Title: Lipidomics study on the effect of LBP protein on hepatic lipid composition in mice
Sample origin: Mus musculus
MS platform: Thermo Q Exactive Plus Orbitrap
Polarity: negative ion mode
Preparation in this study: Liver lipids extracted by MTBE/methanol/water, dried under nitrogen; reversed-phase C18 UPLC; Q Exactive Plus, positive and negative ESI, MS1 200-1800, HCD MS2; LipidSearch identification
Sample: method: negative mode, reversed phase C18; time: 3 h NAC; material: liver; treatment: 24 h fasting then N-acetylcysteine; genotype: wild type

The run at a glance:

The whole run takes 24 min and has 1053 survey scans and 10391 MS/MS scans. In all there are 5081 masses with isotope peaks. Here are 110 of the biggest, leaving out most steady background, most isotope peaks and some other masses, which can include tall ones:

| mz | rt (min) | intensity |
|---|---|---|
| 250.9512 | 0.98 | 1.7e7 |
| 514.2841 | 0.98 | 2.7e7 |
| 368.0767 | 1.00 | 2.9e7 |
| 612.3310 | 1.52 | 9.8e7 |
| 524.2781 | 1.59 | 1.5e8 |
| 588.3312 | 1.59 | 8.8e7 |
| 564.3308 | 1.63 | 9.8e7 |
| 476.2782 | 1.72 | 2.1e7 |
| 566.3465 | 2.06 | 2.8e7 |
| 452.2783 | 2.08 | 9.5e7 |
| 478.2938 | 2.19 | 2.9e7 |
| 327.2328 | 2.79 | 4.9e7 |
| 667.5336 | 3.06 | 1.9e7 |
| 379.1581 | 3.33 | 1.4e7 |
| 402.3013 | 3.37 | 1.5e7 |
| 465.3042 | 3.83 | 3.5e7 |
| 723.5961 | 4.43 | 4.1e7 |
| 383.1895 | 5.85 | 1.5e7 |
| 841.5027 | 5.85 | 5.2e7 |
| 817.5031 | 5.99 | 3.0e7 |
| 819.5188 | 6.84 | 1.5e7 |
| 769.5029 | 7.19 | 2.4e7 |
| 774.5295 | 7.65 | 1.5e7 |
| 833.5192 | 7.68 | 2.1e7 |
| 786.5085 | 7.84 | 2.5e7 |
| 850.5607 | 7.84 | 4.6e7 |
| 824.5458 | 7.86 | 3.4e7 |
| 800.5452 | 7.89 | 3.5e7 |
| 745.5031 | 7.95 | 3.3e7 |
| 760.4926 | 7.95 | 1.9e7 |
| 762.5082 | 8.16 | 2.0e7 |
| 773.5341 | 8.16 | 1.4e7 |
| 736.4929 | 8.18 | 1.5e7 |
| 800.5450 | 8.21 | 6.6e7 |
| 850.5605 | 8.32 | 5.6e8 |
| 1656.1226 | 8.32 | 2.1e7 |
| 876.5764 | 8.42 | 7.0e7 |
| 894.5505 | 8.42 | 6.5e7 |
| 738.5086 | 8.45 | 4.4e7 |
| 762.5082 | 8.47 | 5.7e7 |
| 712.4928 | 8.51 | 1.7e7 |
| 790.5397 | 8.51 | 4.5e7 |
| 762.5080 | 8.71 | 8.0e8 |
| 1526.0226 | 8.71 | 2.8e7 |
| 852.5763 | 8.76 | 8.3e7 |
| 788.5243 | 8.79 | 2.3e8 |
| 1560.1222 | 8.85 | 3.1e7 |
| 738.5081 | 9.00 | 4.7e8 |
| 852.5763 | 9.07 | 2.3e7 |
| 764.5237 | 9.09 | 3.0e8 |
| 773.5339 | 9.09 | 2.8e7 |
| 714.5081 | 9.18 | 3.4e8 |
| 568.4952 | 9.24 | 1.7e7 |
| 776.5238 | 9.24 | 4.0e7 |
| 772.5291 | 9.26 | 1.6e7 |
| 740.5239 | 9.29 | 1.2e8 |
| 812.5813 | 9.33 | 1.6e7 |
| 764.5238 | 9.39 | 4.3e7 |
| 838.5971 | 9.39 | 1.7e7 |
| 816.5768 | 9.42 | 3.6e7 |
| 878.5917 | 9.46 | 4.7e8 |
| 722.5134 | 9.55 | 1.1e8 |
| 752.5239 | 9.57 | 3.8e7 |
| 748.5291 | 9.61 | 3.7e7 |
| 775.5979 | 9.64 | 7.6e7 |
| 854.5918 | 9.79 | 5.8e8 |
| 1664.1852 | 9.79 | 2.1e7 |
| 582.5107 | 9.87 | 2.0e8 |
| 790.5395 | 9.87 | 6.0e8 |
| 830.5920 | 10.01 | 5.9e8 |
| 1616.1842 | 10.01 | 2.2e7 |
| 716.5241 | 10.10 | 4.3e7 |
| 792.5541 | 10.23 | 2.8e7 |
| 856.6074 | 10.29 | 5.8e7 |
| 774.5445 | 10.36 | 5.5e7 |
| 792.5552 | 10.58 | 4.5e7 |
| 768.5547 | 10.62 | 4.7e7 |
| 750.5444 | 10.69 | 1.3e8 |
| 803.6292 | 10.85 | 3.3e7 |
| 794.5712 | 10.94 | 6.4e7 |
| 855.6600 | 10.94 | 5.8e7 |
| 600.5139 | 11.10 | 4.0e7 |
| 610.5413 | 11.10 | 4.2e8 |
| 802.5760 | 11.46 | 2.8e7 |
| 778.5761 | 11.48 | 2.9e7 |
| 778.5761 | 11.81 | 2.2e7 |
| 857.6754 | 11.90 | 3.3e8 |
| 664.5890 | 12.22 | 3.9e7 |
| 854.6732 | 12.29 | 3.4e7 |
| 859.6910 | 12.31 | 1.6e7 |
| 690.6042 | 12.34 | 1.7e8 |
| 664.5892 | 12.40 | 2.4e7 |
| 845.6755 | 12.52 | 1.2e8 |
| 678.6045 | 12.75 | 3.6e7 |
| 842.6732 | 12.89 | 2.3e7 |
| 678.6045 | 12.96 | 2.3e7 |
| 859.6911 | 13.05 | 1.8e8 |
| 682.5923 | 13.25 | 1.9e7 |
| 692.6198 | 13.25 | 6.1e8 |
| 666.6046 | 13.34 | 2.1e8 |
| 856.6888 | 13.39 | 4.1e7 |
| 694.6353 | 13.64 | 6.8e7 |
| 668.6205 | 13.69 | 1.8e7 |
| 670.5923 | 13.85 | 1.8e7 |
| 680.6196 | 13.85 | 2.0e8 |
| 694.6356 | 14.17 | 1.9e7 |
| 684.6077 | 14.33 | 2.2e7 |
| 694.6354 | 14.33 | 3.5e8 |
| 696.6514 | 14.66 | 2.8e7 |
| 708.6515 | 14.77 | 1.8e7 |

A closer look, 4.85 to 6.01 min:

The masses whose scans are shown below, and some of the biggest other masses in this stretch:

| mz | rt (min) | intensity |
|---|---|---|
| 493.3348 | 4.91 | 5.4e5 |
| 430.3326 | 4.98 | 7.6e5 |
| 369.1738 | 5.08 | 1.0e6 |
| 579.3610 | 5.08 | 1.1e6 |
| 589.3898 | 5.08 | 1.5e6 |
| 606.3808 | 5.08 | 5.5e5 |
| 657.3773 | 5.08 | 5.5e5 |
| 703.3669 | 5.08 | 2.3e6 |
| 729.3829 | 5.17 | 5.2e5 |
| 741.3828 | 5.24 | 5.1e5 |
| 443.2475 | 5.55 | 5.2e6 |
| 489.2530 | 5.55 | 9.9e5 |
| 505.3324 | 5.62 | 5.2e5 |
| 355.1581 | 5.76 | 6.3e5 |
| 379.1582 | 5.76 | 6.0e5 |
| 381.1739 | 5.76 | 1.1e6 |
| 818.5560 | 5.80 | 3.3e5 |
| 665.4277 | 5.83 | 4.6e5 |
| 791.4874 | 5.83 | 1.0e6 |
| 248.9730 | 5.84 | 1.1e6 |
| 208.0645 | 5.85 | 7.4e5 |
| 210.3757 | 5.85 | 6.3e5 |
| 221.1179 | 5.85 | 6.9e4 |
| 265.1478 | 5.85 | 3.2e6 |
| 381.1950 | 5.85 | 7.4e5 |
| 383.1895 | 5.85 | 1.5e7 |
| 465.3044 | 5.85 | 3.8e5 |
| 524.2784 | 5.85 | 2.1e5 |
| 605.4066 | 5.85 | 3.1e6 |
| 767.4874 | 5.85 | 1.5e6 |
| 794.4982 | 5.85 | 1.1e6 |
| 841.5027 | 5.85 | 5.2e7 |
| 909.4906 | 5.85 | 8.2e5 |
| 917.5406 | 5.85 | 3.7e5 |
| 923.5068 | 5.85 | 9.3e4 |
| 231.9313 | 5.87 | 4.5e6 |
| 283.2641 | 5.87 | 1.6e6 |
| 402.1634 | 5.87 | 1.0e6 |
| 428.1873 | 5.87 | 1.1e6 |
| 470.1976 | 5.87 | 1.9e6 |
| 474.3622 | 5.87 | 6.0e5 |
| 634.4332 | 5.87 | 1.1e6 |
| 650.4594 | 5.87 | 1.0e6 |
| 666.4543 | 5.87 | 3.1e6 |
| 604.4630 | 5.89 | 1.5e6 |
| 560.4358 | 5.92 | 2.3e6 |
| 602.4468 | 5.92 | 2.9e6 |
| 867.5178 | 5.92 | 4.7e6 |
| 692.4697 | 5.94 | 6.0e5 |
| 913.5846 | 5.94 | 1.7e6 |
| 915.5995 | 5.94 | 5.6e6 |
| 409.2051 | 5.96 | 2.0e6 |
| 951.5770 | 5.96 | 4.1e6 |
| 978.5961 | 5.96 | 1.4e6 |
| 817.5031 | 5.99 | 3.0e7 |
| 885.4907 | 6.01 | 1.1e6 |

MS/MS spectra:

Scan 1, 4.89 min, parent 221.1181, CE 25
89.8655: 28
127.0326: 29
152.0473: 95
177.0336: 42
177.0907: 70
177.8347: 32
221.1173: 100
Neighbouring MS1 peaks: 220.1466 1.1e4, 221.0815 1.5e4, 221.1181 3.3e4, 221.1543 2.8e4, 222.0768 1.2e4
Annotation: Best ion formula, uncertain: C13H17O3-. A better scan would help confirm this. The spectrum may be mixed.

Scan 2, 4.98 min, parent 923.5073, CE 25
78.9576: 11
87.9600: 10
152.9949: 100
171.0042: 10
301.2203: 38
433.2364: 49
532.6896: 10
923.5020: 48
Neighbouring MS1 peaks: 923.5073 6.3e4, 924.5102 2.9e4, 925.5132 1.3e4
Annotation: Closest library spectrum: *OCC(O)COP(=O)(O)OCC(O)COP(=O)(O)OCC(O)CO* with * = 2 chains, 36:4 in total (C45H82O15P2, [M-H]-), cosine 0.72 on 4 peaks; too weak to name it.

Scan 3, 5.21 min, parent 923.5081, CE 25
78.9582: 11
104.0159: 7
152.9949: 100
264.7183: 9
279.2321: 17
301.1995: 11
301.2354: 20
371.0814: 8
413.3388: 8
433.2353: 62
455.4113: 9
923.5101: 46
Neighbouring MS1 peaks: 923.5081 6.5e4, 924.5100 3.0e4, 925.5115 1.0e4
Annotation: DLCL 36:4, CCCCCC=CC=CCCCCCCCCC(=O)OCC(O)COP(=O)(O)OCC(O)COP(=O)(O)OCC(O)COC(=O)CCCCCCCCC=CC=CCCCCC or a close isomer (C45H82O15P2, [M-H]-). Likely class: Glycerophospholipids.
Peak formulas, by exact mass:
  923.5101: C45H81O15P2- precursor
  455.4113: C28H55O4-
  433.2353: C21H38O7P-
  371.0814: C16H21O6P2-
  279.2321: C18H31O2-
  152.9949: C3H6O5P-
  78.9582: O3P-
Chance of each structure for C45H82O15P2 [M-H]-:
  DLCL 36:4, CCCCCC=CC=CCCCCCCCCC(=O)OCC(O)COP(=O)(O)OCC(O)COP(=O)(O)OCC(O)COC(=O)CCCCCCCCC=CC=CCCCCC, p=0.40
  other, p=0.60

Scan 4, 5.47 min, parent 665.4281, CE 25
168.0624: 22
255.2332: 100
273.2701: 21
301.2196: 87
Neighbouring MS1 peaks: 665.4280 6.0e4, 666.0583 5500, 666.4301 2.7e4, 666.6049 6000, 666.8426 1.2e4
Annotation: Best ion formula, uncertain: C37H61O10-. A better scan would help confirm this.

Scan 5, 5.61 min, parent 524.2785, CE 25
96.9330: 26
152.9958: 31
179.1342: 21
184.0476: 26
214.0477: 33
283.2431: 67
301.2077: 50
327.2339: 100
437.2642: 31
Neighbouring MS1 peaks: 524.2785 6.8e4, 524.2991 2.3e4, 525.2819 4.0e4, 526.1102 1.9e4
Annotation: Lipid: LPE 22:6 (C27H44NO7P, [M-H]-).
Peak formulas, by exact mass:
  283.2431: C21H31-
  214.0477: C5H13NO6P-
  152.9958: C3H6O5P-

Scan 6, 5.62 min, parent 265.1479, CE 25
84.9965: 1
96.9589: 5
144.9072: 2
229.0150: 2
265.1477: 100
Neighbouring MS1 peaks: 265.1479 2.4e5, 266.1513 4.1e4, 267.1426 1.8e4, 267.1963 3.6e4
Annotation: Best ion formula, uncertain: C12H25O4S-.

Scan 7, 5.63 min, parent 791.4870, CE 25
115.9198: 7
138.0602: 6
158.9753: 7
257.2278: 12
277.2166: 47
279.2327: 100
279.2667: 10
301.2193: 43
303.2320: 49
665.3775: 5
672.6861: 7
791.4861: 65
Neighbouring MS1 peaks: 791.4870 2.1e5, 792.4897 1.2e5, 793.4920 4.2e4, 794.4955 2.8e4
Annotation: Likely formula C44H73O10P ([M-H]-, ion C44H72O10P-). Likely class: Glycerophospholipids.
Peak formulas, by exact mass:
  791.4861: C44H72O10P- precursor
  303.2320: C20H31O2-
  279.2327: C18H31O2-
  277.2166: C18H29O2-
  257.2278: C19H29-

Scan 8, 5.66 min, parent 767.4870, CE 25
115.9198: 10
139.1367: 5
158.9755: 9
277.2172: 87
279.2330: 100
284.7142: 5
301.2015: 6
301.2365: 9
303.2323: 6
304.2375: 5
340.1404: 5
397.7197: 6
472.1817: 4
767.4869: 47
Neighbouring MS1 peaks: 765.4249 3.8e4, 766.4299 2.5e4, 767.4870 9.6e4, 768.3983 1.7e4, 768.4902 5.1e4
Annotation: Likely formula C42H73O10P ([M-H]-, ion C42H72O10P-). Likely class: Glycerophospholipids.
Peak formulas, by exact mass:
  767.4869: C42H72O10P- precursor
  303.2323: C20H31O2-
  301.2015: C16H29O5-
  279.2330: C18H31O2-
  277.2172: C18H29O2-

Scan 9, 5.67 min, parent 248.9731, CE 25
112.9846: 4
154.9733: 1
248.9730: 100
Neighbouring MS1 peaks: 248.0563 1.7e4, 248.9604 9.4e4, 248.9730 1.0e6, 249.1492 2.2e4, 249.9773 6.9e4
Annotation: Reads as inorganic or metal-containing ion. A better scan would help confirm this.

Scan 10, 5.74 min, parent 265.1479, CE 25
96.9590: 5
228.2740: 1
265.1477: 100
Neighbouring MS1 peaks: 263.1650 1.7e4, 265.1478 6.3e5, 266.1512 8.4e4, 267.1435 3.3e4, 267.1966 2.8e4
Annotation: Reads as inorganic or metal-containing ion. A better scan would help confirm this.

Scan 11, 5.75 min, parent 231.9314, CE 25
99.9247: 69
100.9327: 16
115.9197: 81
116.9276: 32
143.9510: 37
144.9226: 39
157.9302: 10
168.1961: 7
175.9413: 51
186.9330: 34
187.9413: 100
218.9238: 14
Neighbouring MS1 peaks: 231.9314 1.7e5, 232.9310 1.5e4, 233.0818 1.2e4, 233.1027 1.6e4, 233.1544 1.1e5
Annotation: Reads as inorganic or metal-containing ion.

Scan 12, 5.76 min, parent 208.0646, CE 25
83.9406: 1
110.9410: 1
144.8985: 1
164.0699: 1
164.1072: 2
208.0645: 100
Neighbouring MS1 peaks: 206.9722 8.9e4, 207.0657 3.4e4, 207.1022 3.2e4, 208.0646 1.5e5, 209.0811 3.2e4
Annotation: Best ion formula, uncertain: C7H14NO4S-. A better scan would help confirm this.

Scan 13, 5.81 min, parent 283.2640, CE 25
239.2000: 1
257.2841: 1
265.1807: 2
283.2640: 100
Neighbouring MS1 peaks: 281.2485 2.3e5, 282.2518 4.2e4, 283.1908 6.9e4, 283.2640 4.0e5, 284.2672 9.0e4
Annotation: Best ion formula, uncertain: C18H35O2-. A better scan would help confirm this.

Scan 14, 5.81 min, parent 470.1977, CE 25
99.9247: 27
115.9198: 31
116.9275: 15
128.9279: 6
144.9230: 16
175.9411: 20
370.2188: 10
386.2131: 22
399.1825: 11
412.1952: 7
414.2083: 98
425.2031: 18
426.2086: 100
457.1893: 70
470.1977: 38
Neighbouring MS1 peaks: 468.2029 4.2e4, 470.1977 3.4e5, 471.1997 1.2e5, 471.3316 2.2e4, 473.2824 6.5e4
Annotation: Best ion formula, uncertain: C29H28NO5-.

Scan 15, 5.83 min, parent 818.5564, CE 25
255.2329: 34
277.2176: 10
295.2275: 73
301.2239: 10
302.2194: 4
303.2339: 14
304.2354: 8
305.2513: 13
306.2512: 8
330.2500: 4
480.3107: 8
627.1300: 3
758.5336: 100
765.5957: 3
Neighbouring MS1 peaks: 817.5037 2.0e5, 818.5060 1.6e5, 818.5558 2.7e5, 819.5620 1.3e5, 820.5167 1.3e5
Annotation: Tentatively the lipid PC 34:2;O (C42H80NO9P, [M+HCOO]-).
Peak formulas, by exact mass:
  758.5336: C41H77NO9P-
  295.2275: C18H31O3-
  277.2176: C18H29O2-
  255.2329: C16H31O2-

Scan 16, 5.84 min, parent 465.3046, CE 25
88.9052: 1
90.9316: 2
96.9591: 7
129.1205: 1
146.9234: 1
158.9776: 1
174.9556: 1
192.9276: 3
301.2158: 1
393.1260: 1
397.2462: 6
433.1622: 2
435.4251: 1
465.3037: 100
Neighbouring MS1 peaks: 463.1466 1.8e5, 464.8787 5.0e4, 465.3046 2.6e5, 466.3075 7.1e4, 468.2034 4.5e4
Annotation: [M-H]- of C27H46O4S; a weak lead is cholesterol sulfate, CC(C)CCCC(C)C1CCC2C3CC=C4CC(OS(=O)(=O)O)CCC4(C)C3CCC12C or something close to it.

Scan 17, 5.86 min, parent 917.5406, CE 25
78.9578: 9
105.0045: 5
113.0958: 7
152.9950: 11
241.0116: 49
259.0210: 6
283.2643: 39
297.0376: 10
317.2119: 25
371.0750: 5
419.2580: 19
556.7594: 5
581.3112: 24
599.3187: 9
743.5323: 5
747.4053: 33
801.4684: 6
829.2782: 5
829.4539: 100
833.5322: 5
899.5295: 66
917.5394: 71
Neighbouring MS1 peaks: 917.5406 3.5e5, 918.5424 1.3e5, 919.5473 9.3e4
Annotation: Composition C47H82O15P-; not identified further. Likely class: Glycerophospholipids.
Peak formulas, by exact mass:
  917.5394: C47H82O15P- precursor
  899.5295: C47H80O14P-
  801.4684: C45H70O10P-
  743.5323: C41H75O11-
  599.3187: C27H52O12P-
  419.2580: C28H35O3-
  371.0750: C12H20O11P-
  317.2119: C20H29O3-
  297.0376: C9H14O9P-
  283.2643: C18H35O2-
  241.0116: C6H10O8P-
  152.9950: C3H6O5P-

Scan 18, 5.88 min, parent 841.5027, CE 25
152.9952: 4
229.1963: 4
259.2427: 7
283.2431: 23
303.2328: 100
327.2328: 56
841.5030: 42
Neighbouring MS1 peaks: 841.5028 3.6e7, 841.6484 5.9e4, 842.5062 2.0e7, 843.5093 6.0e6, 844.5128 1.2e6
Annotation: Lipid: PG 20:4_22:6 (C48H75O10P, [M-H]-). Double-bond positions are not determined.
Peak formulas, by exact mass:
  841.5030: C48H74O10P- precursor
  327.2328: C22H31O2-
  303.2328: C20H31O2-
  283.2431: C21H31-
  259.2427: C19H31-
  229.1963: C17H25-

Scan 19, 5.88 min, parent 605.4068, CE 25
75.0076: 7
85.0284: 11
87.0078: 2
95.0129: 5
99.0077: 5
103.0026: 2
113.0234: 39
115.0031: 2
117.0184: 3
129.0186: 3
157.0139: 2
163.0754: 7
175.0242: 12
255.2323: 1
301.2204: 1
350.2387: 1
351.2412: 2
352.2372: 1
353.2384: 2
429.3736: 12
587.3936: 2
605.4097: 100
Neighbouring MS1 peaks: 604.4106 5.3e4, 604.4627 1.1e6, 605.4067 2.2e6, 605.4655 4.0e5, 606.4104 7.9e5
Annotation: Losses from the precursor: C6H8O6 to 429.3736.

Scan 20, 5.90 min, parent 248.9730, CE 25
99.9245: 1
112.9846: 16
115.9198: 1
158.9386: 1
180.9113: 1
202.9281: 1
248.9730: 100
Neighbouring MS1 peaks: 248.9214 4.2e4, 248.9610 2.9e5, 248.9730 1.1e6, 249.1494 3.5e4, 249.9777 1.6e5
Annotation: Reads as inorganic or metal-containing ion.

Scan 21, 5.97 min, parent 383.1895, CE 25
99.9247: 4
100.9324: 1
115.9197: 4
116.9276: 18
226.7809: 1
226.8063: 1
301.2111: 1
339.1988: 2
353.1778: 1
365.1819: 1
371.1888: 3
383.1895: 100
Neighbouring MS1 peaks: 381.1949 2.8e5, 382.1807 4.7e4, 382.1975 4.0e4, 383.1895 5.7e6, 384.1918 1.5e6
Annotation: Likely iron adduct ion: FeC16H38NO3Cl-.

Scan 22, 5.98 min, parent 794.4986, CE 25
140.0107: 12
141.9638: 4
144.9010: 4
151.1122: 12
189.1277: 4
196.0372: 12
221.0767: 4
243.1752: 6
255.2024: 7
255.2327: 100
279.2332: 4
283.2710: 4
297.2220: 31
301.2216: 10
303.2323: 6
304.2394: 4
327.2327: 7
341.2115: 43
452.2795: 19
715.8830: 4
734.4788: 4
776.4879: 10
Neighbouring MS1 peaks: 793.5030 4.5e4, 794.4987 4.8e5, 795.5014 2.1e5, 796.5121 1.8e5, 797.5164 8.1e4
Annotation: Lipid PE 38:6;O2 (C43H74NO10P, [M-H]-); chains and positions are not fixed.
Peak formulas, by exact mass:
  776.4879: C43H71NO9P-
  452.2795: C28H38NO4-
  341.2115: C22H29O3-
  327.2327: C22H31O2-
  303.2323: C20H31O2-
  297.2220: C21H29O-
  279.2332: C18H31O2-
  255.2327: C16H31O2-
  243.1752: C17H23O-
  196.0372: C5H11NO5P-
  151.1122: C10H15O-
  140.0107: C2H7NO4P-

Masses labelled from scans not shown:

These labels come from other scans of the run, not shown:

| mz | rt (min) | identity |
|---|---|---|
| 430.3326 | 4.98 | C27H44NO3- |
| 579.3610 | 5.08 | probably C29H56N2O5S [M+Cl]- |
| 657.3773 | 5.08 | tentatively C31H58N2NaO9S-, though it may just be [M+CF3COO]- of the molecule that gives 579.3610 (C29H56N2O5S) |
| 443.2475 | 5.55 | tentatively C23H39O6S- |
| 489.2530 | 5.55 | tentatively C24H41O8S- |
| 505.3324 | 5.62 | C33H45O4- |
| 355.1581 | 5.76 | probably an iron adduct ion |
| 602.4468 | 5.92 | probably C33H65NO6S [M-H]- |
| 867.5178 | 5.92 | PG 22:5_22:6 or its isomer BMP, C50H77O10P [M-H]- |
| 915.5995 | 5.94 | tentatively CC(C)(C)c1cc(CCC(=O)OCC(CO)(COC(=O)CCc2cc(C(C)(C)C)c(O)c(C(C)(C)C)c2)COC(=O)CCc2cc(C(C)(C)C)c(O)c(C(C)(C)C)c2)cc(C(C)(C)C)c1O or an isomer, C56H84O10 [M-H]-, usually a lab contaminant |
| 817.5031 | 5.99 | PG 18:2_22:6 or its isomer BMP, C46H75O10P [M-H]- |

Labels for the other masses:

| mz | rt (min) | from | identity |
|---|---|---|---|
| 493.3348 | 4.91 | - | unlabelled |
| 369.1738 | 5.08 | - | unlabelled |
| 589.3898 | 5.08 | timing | probably [M+HCOO]- of the molecule that gives 579.3610 (C29H56N2O5S) |
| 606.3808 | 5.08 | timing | probably [M+NO3]- of the molecule that gives 579.3610 (C29H56N2O5S) |
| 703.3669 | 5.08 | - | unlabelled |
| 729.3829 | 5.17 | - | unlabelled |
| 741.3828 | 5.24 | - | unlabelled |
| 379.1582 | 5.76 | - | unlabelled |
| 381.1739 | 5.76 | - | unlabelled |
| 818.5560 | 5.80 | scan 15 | tentatively PC 34:2;O, C42H80NO9P [M+HCOO]- |
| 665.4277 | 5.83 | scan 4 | tentatively C37H61O10- |
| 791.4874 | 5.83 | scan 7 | probably C44H73O10P [M-H]- |
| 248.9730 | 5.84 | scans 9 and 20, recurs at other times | probably an inorganic or metal-containing ion (perhaps background, or a peak's tail) |
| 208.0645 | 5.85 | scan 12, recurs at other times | tentatively C7H14NO4S- (perhaps background, or a peak's tail) |
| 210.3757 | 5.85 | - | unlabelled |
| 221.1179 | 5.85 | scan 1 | tentatively C13H17O3- (the spectrum may be mixed) |
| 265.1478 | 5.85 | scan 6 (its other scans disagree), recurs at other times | tentatively C12H25O4S- (perhaps background, or a peak's tail) |
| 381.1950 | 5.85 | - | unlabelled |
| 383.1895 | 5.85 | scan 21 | probably an iron adduct ion |
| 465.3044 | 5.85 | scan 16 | tentatively cholesterol sulfate or an isomer, C27H46O4S [M-H]- |
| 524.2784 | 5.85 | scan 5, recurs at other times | LPE 22:6, C27H44NO7P [M-H]- (perhaps background, or a peak's tail) |
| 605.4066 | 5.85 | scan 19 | unlabelled |
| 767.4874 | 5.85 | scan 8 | probably C42H73O10P [M-H]- |
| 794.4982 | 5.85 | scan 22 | PE 38:6;O2, C43H74NO10P [M-H]- |
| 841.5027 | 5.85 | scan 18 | PG 20:4_22:6 or its isomer BMP, C48H75O10P [M-H]- |
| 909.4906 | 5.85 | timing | probably [M-H+HCOONa]- of the molecule that gives 841.5027 (PG 20:4_22:6 or its isomer BMP) |
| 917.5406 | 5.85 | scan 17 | C47H82O15P- |
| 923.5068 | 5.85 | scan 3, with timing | DLCL 36:4 or an isomer, C45H82O15P2 [M-H]-, though it may just be [M-H+CH3COONa]- of the molecule that gives 841.5027 (PG 20:4_22:6 or its isomer BMP) |
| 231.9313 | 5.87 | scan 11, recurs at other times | probably an inorganic or metal-containing ion (perhaps background, or a peak's tail) |
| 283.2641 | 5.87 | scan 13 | tentatively C18H35O2- |
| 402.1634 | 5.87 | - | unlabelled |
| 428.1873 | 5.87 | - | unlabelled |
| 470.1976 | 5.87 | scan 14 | tentatively C29H28NO5- |
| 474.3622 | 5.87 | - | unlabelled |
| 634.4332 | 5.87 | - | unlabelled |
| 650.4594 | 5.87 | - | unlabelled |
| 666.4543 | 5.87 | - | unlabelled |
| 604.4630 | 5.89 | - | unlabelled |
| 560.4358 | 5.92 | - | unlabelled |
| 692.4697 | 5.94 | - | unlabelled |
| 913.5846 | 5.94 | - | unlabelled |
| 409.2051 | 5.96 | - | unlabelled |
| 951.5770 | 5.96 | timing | probably [M+Cl]- of the molecule that gives 915.5995 (C56H84O10), usually a lab contaminant |
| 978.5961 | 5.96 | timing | probably [M+NO3]- of the molecule that gives 915.5995 (C56H84O10), usually a lab contaminant |
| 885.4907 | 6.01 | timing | probably [M-H+HCOONa]- of the molecule that gives 817.5031 (PG 18:2_22:6 or its isomer BMP) |

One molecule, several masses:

- At 5.08 min, 3 masses probably come from one molecule, C29H56N2O5S: 579.3610 [M+Cl]-, 589.3898 [M+HCOO]- and 606.3808 [M+NO3]-.
- At 5.85 min, 2 masses probably come from one molecule, PG 20:4_22:6 or its isomer BMP (C48H75O10P): 841.5027 [M-H]- and 909.4906 [M-H+HCOONa]-.
- At 5.94 min, 3 masses probably come from one molecule, tentatively CC(C)(C)c1cc(CCC(=O)OCC(CO)(COC(=O)CCc2cc(C(C)(C)C)c(O)c(C(C)(C)C)c2)COC(=O)CCc2cc(C(C)(C)C)c(O)c(C(C)(C)C)c2)cc(C(C)(C)C)c1O or an isomer (C56H84O10), usually a lab contaminant: 915.5995 [M-H]-, 951.5770 [M+Cl]- and 978.5961 [M+NO3]-.
- At 5.99 min, 2 masses probably come from one molecule, PG 18:2_22:6 or its isomer BMP (C46H75O10P): 817.5031 [M-H]- and 885.4907 [M-H+HCOONa]-.